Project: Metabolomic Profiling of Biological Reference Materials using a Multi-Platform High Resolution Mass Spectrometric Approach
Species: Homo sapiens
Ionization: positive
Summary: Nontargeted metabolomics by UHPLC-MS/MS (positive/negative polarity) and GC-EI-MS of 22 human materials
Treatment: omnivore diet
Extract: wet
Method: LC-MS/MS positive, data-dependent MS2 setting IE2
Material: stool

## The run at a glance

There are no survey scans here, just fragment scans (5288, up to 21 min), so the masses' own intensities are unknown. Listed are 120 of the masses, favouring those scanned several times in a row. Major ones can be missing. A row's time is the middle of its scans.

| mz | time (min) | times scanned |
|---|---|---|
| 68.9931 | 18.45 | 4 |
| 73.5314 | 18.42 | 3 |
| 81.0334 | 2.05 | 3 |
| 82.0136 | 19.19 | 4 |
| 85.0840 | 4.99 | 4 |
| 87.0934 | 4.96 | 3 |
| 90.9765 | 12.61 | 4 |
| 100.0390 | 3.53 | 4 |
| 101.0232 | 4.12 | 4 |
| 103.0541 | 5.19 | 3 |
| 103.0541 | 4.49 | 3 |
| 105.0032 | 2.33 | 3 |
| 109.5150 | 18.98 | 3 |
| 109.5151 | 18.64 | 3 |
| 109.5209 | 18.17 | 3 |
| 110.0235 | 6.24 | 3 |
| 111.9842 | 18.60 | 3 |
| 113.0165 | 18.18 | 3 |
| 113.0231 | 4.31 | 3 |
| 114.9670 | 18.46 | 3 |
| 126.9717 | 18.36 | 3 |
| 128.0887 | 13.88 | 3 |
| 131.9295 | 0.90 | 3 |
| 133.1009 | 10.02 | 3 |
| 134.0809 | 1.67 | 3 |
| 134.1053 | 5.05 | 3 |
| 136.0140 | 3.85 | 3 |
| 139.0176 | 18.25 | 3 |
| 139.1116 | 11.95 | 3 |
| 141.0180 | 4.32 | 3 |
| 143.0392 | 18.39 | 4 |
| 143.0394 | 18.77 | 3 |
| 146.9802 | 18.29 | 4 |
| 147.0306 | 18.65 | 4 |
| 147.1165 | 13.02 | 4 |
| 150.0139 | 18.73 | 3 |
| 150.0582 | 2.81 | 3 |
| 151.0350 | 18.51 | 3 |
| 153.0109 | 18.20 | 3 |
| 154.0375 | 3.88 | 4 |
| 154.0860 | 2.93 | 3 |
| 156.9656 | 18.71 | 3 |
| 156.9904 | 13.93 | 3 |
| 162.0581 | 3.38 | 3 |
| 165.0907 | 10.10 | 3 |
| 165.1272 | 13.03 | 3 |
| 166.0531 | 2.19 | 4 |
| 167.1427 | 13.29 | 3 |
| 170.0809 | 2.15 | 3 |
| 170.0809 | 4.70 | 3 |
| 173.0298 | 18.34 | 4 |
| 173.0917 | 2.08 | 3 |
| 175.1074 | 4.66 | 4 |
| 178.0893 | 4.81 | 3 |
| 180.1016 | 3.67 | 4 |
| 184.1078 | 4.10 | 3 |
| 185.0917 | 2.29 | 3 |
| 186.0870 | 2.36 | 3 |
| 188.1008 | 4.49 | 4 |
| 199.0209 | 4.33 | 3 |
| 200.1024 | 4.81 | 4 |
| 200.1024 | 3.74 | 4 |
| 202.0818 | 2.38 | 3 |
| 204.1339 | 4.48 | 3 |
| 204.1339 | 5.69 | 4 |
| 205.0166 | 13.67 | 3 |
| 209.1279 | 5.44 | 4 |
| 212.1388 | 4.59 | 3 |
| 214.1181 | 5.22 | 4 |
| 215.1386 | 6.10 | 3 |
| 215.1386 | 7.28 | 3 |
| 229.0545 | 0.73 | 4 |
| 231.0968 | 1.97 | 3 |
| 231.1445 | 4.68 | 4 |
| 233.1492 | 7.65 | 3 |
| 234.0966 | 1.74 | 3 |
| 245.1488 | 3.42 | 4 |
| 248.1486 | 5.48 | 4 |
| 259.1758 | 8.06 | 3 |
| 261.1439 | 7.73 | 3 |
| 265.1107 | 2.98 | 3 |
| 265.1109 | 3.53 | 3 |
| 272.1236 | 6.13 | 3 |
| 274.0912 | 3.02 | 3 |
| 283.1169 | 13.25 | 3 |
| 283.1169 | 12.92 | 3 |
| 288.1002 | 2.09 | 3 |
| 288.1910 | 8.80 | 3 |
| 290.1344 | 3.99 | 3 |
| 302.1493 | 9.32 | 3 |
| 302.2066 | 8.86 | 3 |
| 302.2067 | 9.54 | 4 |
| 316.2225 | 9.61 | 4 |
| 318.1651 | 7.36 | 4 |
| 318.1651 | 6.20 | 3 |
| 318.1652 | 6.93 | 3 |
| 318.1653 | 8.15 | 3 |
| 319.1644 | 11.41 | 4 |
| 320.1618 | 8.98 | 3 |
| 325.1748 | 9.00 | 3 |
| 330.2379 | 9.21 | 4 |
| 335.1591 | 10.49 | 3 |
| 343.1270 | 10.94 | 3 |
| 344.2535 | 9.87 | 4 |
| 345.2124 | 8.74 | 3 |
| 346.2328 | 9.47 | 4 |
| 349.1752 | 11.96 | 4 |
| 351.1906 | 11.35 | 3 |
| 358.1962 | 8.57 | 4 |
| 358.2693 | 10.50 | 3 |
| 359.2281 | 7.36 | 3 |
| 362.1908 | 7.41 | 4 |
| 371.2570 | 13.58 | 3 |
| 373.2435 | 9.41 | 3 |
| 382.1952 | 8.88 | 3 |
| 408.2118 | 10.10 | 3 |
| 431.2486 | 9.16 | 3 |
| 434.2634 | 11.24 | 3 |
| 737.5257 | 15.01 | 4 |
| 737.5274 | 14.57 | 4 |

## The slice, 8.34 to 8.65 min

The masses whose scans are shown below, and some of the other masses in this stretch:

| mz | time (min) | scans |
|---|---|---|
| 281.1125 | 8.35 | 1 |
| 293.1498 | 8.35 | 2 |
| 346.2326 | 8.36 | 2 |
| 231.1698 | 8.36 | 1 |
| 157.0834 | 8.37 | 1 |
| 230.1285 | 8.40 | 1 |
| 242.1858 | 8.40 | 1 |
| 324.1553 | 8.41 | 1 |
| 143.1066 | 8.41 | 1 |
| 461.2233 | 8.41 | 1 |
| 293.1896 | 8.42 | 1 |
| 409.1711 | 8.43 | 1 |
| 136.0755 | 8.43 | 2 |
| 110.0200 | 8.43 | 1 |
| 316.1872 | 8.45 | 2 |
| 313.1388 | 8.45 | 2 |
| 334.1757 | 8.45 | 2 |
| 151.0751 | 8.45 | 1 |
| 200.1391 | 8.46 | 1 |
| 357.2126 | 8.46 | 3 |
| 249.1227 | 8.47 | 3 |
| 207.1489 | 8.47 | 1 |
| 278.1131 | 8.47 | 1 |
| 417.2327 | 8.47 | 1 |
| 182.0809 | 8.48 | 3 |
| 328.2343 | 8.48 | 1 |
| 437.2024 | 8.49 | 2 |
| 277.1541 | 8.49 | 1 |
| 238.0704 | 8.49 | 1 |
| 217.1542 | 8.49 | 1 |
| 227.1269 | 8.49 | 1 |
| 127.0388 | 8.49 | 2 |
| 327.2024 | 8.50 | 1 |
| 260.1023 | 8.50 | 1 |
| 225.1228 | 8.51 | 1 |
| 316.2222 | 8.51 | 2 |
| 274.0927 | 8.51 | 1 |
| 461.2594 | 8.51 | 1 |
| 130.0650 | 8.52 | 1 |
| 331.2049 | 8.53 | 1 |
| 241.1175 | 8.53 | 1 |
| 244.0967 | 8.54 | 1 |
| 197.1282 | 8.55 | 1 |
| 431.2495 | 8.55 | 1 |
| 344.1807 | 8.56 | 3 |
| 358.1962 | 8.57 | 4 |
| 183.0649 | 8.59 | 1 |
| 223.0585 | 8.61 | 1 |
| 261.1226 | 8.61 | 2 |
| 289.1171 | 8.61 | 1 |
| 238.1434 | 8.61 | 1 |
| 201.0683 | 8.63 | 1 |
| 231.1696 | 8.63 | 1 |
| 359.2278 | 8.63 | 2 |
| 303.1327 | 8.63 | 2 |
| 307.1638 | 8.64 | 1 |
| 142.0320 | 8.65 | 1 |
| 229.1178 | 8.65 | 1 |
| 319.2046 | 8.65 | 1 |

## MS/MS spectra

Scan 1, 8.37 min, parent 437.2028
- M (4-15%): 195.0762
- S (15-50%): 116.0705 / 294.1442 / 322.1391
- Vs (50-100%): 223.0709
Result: Ion formula probably C20H29N4O7+. Confidence 0.51.
Assigned peaks: 116.0705 C5H10NO2+ | 195.0762 C9H11N2O3+ | 223.0709 C10H11N2O4+ | 294.1442 C14H20N3O4+ loss of C6H9NO3 | 322.1391 C15H20N3O5+ loss of C5H9NO2

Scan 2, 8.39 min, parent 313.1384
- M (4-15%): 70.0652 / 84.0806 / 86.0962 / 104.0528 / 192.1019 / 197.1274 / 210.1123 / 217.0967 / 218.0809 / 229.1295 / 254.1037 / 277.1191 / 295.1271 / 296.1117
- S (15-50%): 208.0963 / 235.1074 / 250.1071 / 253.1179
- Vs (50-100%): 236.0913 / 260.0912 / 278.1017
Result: Likely formula C14H20N2O6 ([M+H]+, ion C14H21N2O6+). Confidence 0.81.
Assigned peaks: 70.0652 C4H8N+ | 84.0806 C5H10N+ | 86.0962 C5H12N+ | 192.1019 C11H14NO2+ loss of C3H7NO4 | 197.1274 C10H17N2O2+ loss of C4H4O4 | 208.0963 C11H14NO3+ loss of C3H7NO3 | 210.1123 C11H16NO3+ loss of C3H5NO3 | 217.0967 C12H13N2O2+ | 218.0809 C12H12NO3+ | 235.1074 C12H15N2O3+ loss of C2H6O3 | 236.0913 C12H14NO4+ loss of C2H7NO2 | 250.1071 C13H16NO4+ loss of CH5NO2 | 253.1179 C12H17N2O4+ loss of C2H4O2 | 260.0912 C14H14NO4+ loss of 2 H2O + NH3 | 278.1017 C14H16NO5+ loss of H2O + NH3 | 296.1117 C14H18NO6+ loss of NH3

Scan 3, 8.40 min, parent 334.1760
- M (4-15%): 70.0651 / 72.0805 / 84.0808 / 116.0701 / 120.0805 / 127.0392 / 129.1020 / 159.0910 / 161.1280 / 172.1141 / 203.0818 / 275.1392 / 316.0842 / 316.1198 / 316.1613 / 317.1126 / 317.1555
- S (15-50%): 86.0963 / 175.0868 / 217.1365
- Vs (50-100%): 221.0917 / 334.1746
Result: Likely formula C17H23N3O4 ([M+H]+, ion C17H24N3O4+). This scan alone may not settle the call. Confidence 0.81.
Assigned peaks: 70.0651 C4H8N+ | 72.0805 C4H10N+ | 84.0808 C5H10N+ | 86.0963 C5H12N+ | 116.0701 C5H10NO2+ | 120.0805 C8H10N+ | 127.0392 C6H7O3+ | 129.1020 C6H13N2O+ | 159.0910 C10H11N2+ loss of C7H13NO4 | 161.1280 C7H17N2O2+ loss of C10H7NO2 | 175.0868 C10H11N2O+ loss of C7H13NO3 | 203.0818 C11H11N2O2+ loss of C6H13NO2 | 221.0917 C11H13N2O3+ loss of C6H11NO | 275.1392 C15H19N2O3+ loss of C2H5NO | 334.1746 C17H24N3O4+ precursor

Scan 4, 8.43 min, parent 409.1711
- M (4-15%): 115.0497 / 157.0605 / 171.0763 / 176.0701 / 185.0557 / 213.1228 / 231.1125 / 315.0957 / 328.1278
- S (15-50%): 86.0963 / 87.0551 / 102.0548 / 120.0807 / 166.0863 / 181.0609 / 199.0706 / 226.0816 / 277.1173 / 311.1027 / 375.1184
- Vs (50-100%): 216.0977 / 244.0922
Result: Likely formula C18H24N4O7 ([M+H]+, ion C18H25N4O7+). Confidence 1.00.
Candidates for C18H24N4O7 [M+H]+, with the chance of each: Asn-Glu-Phe, NC(=O)CC(N)C(=O)NC(CCC(=O)O)C(=O)NC(Cc1ccccc1)C(=O)O: 0.49 | something else: 0.51
Assigned peaks: 86.0963 C5H12N+ | 87.0551 C3H7N2O+ | 102.0548 C4H8NO2+ | 115.0497 C4H7N2O2+ | 120.0807 C8H10N+ | 157.0605 C6H9N2O3+ | 166.0863 C9H12NO2+ | 171.0763 C7H11N2O3+ | 176.0701 C10H10NO2+ | 181.0609 C8H9N2O3+ | 185.0557 C7H9N2O4+ | 199.0706 C8H11N2O4+ | 213.1228 C10H17N2O3+ loss of C8H8N2O4 | 216.0977 C8H14N3O4+ loss of C10H11NO3 | 226.0816 C9H12N3O4+ loss of C9H13NO3 | 231.1125 C13H15N2O2+ loss of C5H10N2O5 | 244.0922 C9H14N3O5+ loss of C9H11NO2 | 277.1173 C14H17N2O4+ loss of C4H8N2O3 | 311.1027 C17H15N2O4+ | 328.1278 C17H18N3O4+

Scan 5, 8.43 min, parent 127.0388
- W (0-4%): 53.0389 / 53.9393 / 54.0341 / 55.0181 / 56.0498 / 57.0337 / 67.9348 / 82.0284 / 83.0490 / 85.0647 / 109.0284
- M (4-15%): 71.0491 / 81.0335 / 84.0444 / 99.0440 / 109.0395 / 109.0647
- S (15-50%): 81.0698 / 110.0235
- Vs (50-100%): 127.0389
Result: Composition C6H7O3+; not identified further.

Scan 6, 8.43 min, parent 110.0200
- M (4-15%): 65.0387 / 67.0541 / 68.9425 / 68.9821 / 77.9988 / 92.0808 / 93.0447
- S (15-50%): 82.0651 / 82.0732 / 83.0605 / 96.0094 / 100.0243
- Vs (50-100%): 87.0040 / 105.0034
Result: Reads as inorganic or metal-containing ion. This scan alone may not settle the call. Confidence 0.90.

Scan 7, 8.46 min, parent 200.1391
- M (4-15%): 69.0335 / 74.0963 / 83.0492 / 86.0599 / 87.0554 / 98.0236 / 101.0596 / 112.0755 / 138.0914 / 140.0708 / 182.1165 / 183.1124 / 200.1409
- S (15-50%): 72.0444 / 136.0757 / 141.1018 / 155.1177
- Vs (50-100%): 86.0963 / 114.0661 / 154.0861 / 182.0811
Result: Ion formula probably C9H18N3O2+. Confidence 0.84.
Assigned peaks: 69.0335 C4H5O+ loss of C5H13N3O | 72.0444 C3H6NO+ loss of C6H12N2O | 74.0963 C4H12N+ loss of C5H6N2O2 | 83.0492 C5H7O+ loss of C4H11N3O | 86.0599 C4H8NO+ loss of C5H10N2O | 86.0963 C5H12N+ loss of C4H6N2O2 | 87.0554 C3H7N2O+ loss of C6H11NO | 98.0236 C4H4NO2+ loss of C5H14N2 | 101.0596 C5H9O2+ loss of C4H9N3 | 112.0755 C6H10NO+ loss of C3H8N2O | 114.0661 C4H8N3O+ loss of C5H10O | 136.0757 C8H10NO+ | 138.0914 C8H12NO+ loss of CH6N2O | 140.0708 C7H10NO2+ loss of C2H8N2 | 141.1018 C7H13N2O+ loss of C2H5NO | 154.0861 C8H12NO2+ loss of CH6N2 | 155.1177 C8H15N2O+ loss of CH3NO | 183.1124 C9H15N2O2+ loss of NH3 | 200.1409 C9H18N3O2+ precursor

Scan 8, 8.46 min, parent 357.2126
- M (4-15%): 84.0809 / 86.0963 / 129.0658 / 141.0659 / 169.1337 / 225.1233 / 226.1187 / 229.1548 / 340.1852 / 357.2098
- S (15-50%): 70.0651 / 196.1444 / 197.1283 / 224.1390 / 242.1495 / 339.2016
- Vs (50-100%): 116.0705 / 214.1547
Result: Likely formula C16H28N4O5 ([M+H]+, ion C16H29N4O5+). Confidence 0.98. Likely class: Carboxylic acids and derivatives.
Candidates for C16H28N4O5 [M+H]+, with the chance of each: Gln-Leu-Pro, CC(C)CC(NC(=O)C(N)CCC(N)=O)C(=O)N1CCCC1C(=O)O: 0.46 | Gln-Ile-Pro, CCC(C)C(NC(=O)C(N)CCC(N)=O)C(=O)N1CCCC1C(=O)O: 0.12 | something else: 0.42
Assigned peaks: 70.0651 C4H8N+ | 84.0809 C5H10N+ | 86.0963 C5H12N+ | 116.0705 C5H10NO2+ | 129.0658 C5H9N2O2+ | 141.0659 C6H9N2O2+ | 169.1337 C9H17N2O+ loss of C7H12N2O4 | 196.1444 C10H18N3O+ loss of C6H11NO4 | 197.1283 C10H17N2O2+ loss of C6H12N2O3 | 214.1547 C10H20N3O2+ loss of C6H9NO3 | 224.1390 C11H18N3O2+ loss of C5H11NO3 | 225.1233 C11H17N2O3+ loss of C5H12N2O2 | 226.1187 C10H16N3O3+ loss of C6H13NO2 | 229.1548 C11H21N2O3+ loss of C5H8N2O2 | 242.1495 C11H20N3O3+ loss of C5H9NO2 | 339.2016 C16H27N4O4+ loss of H2O | 340.1852 C16H26N3O5+ loss of NH3 | 357.2098 C16H29N4O5+ precursor

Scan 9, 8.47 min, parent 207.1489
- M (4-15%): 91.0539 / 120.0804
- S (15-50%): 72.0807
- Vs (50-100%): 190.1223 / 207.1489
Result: Likely formula C12H18N2O ([M+H]+, ion C12H19N2O+). Confidence 0.98. Likely class: Benzene and substituted derivatives.
Candidates for C12H18N2O [M+H]+, with the chance of each: N-(4-aminobutyl)-2-phenylacetamide, NCCCCNC(=O)Cc1ccccc1 (in silico): 0.22 | something else: 0.78
Assigned peaks: 72.0807 C4H10N+ loss of C8H9NO | 91.0539 C7H7+ loss of C5H12N2O | 120.0804 C8H10N+ loss of C4H9NO | 190.1223 C12H16NO+ loss of NH3 | 207.1489 C12H19N2O+ precursor

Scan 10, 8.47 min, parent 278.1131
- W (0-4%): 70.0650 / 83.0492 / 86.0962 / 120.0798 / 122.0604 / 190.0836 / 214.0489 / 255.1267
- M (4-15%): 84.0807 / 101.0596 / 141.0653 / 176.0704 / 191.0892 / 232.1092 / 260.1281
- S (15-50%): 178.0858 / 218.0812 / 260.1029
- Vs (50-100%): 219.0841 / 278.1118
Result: Composition C13H16N3O4+; not identified further. This scan alone may not settle the call.

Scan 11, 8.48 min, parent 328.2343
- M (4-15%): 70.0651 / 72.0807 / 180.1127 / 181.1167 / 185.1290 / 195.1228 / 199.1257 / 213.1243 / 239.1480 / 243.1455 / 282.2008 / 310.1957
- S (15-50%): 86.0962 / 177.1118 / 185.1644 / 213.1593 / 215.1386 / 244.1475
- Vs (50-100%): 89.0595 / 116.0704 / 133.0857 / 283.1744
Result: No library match. Formula: undetermined. Fragments with one fitting formula: 116.0704 C5H10NO2+, 89.0595 C4H9O2+, 86.0962 C5H12N+, 72.0807 C4H10N+, 70.0651 C4H8N+. Commonly read as 89.0595 (polyethylene glycol unit), 86.0962 (leucine or isoleucine immonium), though other structures fit.

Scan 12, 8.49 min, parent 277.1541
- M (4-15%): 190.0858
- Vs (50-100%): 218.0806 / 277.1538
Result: Ion formula probably C15H21N2O3+. Confidence 0.81.
Candidates for C15H21N2O3 [M]+, with the chance of each: C[N+](C)(C)CCOC(=O)CC1C(=O)Nc2ccccc21 (in silico): 0.13 | something else: 0.87
Assigned peaks: 190.0858 C11H12NO2+ loss of C4H9NO | 218.0806 C12H12NO3+ loss of C3H9N | 277.1538 C15H21N2O3+ precursor

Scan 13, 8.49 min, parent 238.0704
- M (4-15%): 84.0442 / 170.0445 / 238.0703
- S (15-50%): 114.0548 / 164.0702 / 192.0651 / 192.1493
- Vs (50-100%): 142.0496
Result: Tentatively O=C(CN1C(=O)CCC1C(=O)O)c1ccco1 (C11H11NO5, [M+H]+). Confidence 0.50. Likely class: Carboxylic acids and derivatives.
Candidates for C11H11NO5 [M+H]+, with the chance of each: O=C(CN1C(=O)CCC1C(=O)O)c1ccco1: 0.50 | something else: 0.50
Assigned peaks: 84.0442 C4H6NO+ loss of C7H6O4 | 114.0548 C5H8NO2+ loss of C6H4O3 | 142.0496 C6H8NO3+ loss of C5H4O2 | 164.0702 C9H10NO2+ loss of C2H2O3 | 170.0445 C7H8NO4+ loss of C4H4O | 192.0651 C10H10NO3+ loss of CH2O2 | 238.0703 C11H12NO5+ precursor

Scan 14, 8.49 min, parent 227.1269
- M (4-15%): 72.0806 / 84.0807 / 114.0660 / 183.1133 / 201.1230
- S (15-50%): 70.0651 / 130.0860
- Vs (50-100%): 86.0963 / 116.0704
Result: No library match. Formula: undetermined. Fragments with one fitting formula: 86.0963 C5H12N+, 84.0807 C5H10N+, 72.0806 C4H10N+, 70.0651 C4H8N+. Commonly read as 86.0963 (leucine or isoleucine immonium), 70.0651 (proline immonium), though other structures fit.

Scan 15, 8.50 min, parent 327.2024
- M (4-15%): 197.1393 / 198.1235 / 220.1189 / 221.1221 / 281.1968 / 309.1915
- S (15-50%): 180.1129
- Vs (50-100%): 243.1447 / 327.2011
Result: Ion formula probably C15H27N4O4+. Confidence 0.83.
Assigned peaks: 180.1129 C9H14N3O+ loss of C6H13NO3 | 197.1393 C9H17N4O+ loss of C6H10O3 | 198.1235 C9H16N3O2+ loss of C6H11NO2 | 243.1447 C10H19N4O3+ loss of C5H8O | 281.1968 C14H25N4O2+ loss of CH2O2 | 309.1915 C15H25N4O3+ loss of H2O | 327.2011 C15H27N4O4+ precursor

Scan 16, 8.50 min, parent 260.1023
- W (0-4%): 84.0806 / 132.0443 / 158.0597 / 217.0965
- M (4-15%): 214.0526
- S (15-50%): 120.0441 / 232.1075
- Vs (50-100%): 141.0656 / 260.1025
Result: Ion formula probably C13H14N3O3+. Confidence 0.60.
Assigned peaks: 84.0806 C5H10N+ loss of C8H4N2O3 | 120.0441 C7H6NO+ loss of C6H8N2O2 | 132.0443 C8H6NO+ loss of C5H8N2O2 | 141.0656 C6H9N2O2+ loss of C7H5NO | 158.0597 C10H8NO+ loss of C3H6N2O2 | 217.0965 C12H13N2O2+ loss of HNCO | 232.1075 C12H14N3O2+ loss of CO | 260.1025 C13H14N3O3+ precursor

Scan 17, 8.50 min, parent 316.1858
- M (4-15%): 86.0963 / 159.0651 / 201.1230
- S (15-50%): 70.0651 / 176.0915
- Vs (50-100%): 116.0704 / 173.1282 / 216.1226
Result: Likely formula C14H25N3O5 ([M+H]+, ion C14H26N3O5+). Confidence 0.95. Likely class: Carboxylic acids and derivatives.
Candidates for C14H25N3O5 [M+H]+, with the chance of each: Ser-Ile-Pro, CCC(C)C(NC(=O)C(N)CO)C(=O)N1CCCC1C(=O)O: 0.22 | Ser-Leu-Pro, CC(C)CC(NC(=O)C(N)CO)C(=O)N1CCCC1C(=O)O: 0.17 | something else: 0.61
Assigned peaks: 70.0651 C4H8N+ | 86.0963 C5H12N+ | 116.0704 C5H10NO2+ | 159.0651 C7H11O4+ loss of C7H15N3O | 173.1282 C8H17N2O2+ loss of C6H9NO3 | 176.0915 C7H14NO4+ loss of C7H12N2O | 201.1230 C9H17N2O3+ loss of C5H9NO2 | 216.1226 C10H18NO4+ loss of C4H8N2O

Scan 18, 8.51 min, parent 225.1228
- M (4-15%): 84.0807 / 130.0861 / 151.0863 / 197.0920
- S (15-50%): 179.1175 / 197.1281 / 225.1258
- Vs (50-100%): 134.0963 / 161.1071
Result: Tentatively 2-amino-6-(2-formylpyrrol-1-yl)hexanoic acid, NC(CCCCn1cccc1C=O)C(=O)O (C11H16N2O3, [M+H]+). Confidence 0.52. Likely class: Carboxylic acids and derivatives.
Candidates for C11H16N2O3 [M+H]+, with the chance of each: 2-amino-6-(2-formylpyrrol-1-yl)hexanoic acid, NC(CCCCn1cccc1C=O)C(=O)O: 0.52 | something else: 0.48
Assigned peaks: 84.0807 C5H10N+ loss of C6H7NO3 | 130.0861 C6H12NO2+ loss of C5H5NO | 134.0963 C9H12N+ loss of C2H5NO3 | 151.0863 C8H11N2O+ loss of C3H6O2 | 161.1071 C10H13N2+ loss of CH2O2 + H2O | 179.1175 C10H15N2O+ loss of CH2O2 | 197.0920 C9H13N2O3+ loss of C2H4 | 197.1281 C10H17N2O2+ loss of CO

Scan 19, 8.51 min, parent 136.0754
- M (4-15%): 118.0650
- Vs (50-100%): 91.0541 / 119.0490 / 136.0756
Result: Composition C8H10NO+; not identified further. Confidence 1.00.
Assigned peaks: 91.0541 C7H7+ loss of CH3NO | 118.0650 C8H8N+ loss of H2O | 119.0490 C8H7O+ loss of NH3 | 136.0756 C8H10NO+ precursor

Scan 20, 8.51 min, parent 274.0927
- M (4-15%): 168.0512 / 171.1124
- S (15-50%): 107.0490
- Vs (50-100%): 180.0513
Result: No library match. Formula candidates: C12H20NO2S2+, score 0.09. Fragments with one fitting formula: 107.0490 C7H7O+.

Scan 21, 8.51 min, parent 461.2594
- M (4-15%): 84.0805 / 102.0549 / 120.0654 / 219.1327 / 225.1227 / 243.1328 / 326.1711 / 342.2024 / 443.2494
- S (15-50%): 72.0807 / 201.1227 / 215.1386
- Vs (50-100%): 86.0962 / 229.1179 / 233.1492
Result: Likely formula C20H36N4O8 ([M+H]+, ion C20H37N4O8+). Confidence 0.97.
Assigned peaks: 72.0807 C4H10N+ | 84.0805 C5H10N+ | 86.0962 C5H12N+ | 102.0549 C4H8NO2+ | 120.0654 C4H10NO3+ | 201.1227 C9H17N2O3+ | 215.1386 C10H19N2O3+ | 219.1327 C9H19N2O4+ | 225.1227 C11H17N2O3+ | 229.1179 C10H17N2O4+ | 233.1492 C10H21N2O4+ | 243.1328 C11H19N2O4+ | 326.1711 C15H24N3O5+ loss of C5H13NO3 | 342.2024 C16H28N3O5+ loss of C4H9NO3 | 443.2494 C20H35N4O7+ loss of H2O

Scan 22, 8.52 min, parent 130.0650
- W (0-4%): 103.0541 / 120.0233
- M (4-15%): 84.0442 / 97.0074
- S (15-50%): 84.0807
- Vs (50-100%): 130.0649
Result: Ion formula probably C9H8N+.

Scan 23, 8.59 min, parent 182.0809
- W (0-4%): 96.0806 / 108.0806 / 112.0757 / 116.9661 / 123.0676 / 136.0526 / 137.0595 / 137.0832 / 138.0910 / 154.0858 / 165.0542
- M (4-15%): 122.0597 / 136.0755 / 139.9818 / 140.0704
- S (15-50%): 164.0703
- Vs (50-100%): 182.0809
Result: Composition C9H12NO3+; not identified further. Confidence 1.00.
Assigned peaks: 96.0806 C6H10N+ loss of C3H2O3 | 108.0806 C7H10N+ loss of C2H2O3 | 112.0757 C6H10NO+ loss of C3H2O2 | 122.0597 C7H8NO+ loss of C2H4O2 | 123.0676 C7H9NO+• | 136.0755 C8H10NO+ loss of CH2O2 | 137.0595 C8H9O2+ loss of CH3NO | 138.0910 C8H12NO+ loss of CO2 | 140.0704 C7H10NO2+ loss of C2H2O | 154.0858 C8H12NO2+ loss of CO | 164.0703 C9H10NO2+ loss of H2O | 165.0542 C9H9O3+ loss of NH3 | 182.0809 C9H12NO3+ precursor

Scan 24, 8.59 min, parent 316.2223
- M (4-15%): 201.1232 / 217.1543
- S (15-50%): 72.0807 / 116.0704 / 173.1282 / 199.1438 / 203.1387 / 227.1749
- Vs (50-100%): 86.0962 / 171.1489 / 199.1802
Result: Likely formula C15H29N3O4 ([M+H]+, ion C15H30N3O4+). Confidence 0.97.
Assigned peaks: 72.0807 C4H10N+ | 86.0962 C5H12N+ | 116.0704 C5H10NO2+ | 171.1489 C9H19N2O+ loss of C6H11NO3 | 173.1282 C8H17N2O2+ loss of C7H13NO2 | 199.1438 C10H19N2O2+ loss of C5H11NO2 | 199.1802 C11H23N2O+ loss of C4H7NO3 | 201.1232 C9H17N2O3+ loss of C6H13NO | 203.1387 C9H19N2O3+ loss of C6H11NO | 217.1543 C10H21N2O3+ loss of C5H9NO | 227.1749 C12H23N2O2+ loss of C3H7NO2

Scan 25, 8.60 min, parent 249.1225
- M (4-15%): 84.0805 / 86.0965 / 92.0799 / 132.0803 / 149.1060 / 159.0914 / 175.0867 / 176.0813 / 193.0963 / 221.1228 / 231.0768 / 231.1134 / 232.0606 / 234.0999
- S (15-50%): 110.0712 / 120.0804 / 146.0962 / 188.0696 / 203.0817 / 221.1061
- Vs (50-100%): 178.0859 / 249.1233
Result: Likely formula C13H16N2O3 ([M+H]+, ion C13H17N2O3+). This scan alone may not settle the call. Confidence 0.86.
Candidates for C13H16N2O3 [M+H]+, with the chance of each: CC(N)C(=O)N1Cc2ccccc2CC1C(=O)O: 0.23 | CNCC(=O)N1Cc2ccccc2CC1C(=O)O: 0.03 | something else: 0.74
Assigned peaks: 84.0805 C5H10N+ loss of C8H7NO3 | 86.0965 C5H12N+ loss of C8H5NO3 | 120.0804 C8H10N+ loss of C5H7NO3 | 132.0803 C9H10N+ loss of C4H7NO3 | 146.0962 C10H12N+ loss of C3H5NO3 | 159.0914 C10H11N2+ loss of C3H6O3 | 175.0867 C10H11N2O+ loss of C3H6O2 | 178.0859 C10H12NO2+ loss of C3H5NO | 188.0696 C11H10NO2+ loss of C2H7NO | 193.0963 C10H13N2O2+ loss of C3H4O | 203.0817 C11H11N2O2+ loss of C2H6O | 231.1134 C13H15N2O2+ loss of H2O | 249.1233 C13H17N2O3+ precursor

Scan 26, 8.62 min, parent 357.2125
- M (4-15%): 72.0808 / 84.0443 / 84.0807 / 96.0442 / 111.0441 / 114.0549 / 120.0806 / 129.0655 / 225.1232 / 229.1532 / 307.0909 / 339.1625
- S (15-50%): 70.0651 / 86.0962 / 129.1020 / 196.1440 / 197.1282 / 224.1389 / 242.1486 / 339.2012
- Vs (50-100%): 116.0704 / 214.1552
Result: Likely formula C16H28N4O5 ([M+H]+, ion C16H29N4O5+). Confidence 0.96. Likely class: Carboxylic acids and derivatives.
Candidates for C16H28N4O5 [M+H]+, with the chance of each: Gln-Leu-Pro, CC(C)CC(NC(=O)C(N)CCC(N)=O)C(=O)N1CCCC1C(=O)O: 0.46 | Gln-Ile-Pro, CCC(C)C(NC(=O)C(N)CCC(N)=O)C(=O)N1CCCC1C(=O)O: 0.12 | something else: 0.42
Assigned peaks: 70.0651 C4H8N+ | 72.0808 C4H10N+ | 84.0443 C4H6NO+ | 84.0807 C5H10N+ | 86.0962 C5H12N+ | 96.0442 C5H6NO+ | 111.0441 C6H7O2+ | 114.0549 C5H8NO2+ | 116.0704 C5H10NO2+ | 120.0806 C8H10N+ | 129.0655 C5H9N2O2+ | 129.1020 C6H13N2O+ | 196.1440 C10H18N3O+ loss of C6H11NO4 | 197.1282 C10H17N2O2+ loss of C6H12N2O3 | 214.1552 C10H20N3O2+ loss of C6H9NO3 | 224.1389 C11H18N3O2+ loss of C5H11NO3 | 225.1232 C11H17N2O3+ loss of C5H12N2O2 | 242.1486 C11H20N3O3+ loss of C5H9NO2 | 339.2012 C16H27N4O4+ loss of H2O

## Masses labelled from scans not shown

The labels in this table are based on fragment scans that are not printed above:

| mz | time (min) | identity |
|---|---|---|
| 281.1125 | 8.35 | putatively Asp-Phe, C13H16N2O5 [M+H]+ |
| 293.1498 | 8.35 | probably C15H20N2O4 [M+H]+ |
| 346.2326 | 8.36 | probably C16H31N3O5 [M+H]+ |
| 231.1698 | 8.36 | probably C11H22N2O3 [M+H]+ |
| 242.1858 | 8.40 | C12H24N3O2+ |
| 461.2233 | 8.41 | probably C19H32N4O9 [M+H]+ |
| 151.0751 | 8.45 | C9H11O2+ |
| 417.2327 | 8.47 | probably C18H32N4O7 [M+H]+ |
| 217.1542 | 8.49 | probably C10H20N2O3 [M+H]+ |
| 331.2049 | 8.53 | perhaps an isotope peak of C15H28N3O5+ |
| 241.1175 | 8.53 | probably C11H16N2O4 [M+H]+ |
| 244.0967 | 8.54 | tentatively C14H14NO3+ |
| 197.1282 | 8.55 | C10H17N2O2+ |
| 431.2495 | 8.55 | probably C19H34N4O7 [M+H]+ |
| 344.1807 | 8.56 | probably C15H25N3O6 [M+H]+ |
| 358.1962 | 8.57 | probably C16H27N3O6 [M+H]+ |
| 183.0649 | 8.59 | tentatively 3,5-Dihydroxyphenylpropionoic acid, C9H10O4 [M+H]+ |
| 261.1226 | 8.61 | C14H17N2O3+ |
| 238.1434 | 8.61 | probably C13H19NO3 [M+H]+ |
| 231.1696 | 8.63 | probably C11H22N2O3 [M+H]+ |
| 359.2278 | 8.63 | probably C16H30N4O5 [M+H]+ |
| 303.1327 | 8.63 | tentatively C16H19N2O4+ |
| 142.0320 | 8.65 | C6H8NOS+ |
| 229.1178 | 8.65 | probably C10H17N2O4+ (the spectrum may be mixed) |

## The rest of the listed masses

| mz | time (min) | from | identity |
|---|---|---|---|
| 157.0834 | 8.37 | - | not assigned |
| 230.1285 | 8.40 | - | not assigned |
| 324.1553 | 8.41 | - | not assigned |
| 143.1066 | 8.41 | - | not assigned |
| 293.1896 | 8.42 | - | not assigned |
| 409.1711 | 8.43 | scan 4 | probably C18H24N4O7 [M+H]+ |
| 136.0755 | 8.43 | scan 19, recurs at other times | C8H10NO+ (perhaps background, or a peak's tail) |
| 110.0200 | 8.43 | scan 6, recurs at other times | probably an inorganic or metal-containing ion (perhaps background, or a peak's tail) |
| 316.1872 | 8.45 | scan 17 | probably C14H25N3O5 [M+H]+ |
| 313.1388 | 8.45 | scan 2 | probably C14H20N2O6 [M+H]+ |
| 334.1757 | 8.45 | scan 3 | probably C17H23N3O4 [M+H]+ |
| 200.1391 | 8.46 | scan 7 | tentatively C9H18N3O2+ |
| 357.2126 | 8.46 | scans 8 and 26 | probably C16H28N4O5 [M+H]+ |
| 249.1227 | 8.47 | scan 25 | probably C13H16N2O3 [M+H]+ |
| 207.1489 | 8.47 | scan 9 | probably C12H18N2O [M+H]+ |
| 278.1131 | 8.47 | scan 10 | probably C13H16N3O4+ |
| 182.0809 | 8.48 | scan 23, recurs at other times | C9H12NO3+ (perhaps background, or a peak's tail) |
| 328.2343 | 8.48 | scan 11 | not assigned |
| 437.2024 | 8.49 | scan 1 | tentatively C20H29N4O7+ |
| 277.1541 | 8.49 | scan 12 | tentatively C15H21N2O3+ |
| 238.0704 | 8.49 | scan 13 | tentatively O=C(CN1C(=O)CCC1C(=O)O)c1ccco1, C11H11NO5 [M+H]+ |
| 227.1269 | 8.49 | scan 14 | not assigned |
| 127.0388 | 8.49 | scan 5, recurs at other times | probably C6H7O3+ (perhaps background, or a peak's tail) |
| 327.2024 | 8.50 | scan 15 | tentatively C15H27N4O4+ |
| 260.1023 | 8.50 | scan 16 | tentatively C13H14N3O3+ |
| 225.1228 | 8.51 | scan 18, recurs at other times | tentatively 2-amino-6-(2-formylpyrrol-1-yl)hexanoic acid, C11H16N2O3 [M+H]+ (perhaps background, or a peak's tail) |
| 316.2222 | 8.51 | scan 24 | probably C15H29N3O4 [M+H]+ |
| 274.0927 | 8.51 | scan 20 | not assigned |
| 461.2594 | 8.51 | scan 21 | probably C20H36N4O8 [M+H]+ |
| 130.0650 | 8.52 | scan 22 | tentatively C9H8N+ |
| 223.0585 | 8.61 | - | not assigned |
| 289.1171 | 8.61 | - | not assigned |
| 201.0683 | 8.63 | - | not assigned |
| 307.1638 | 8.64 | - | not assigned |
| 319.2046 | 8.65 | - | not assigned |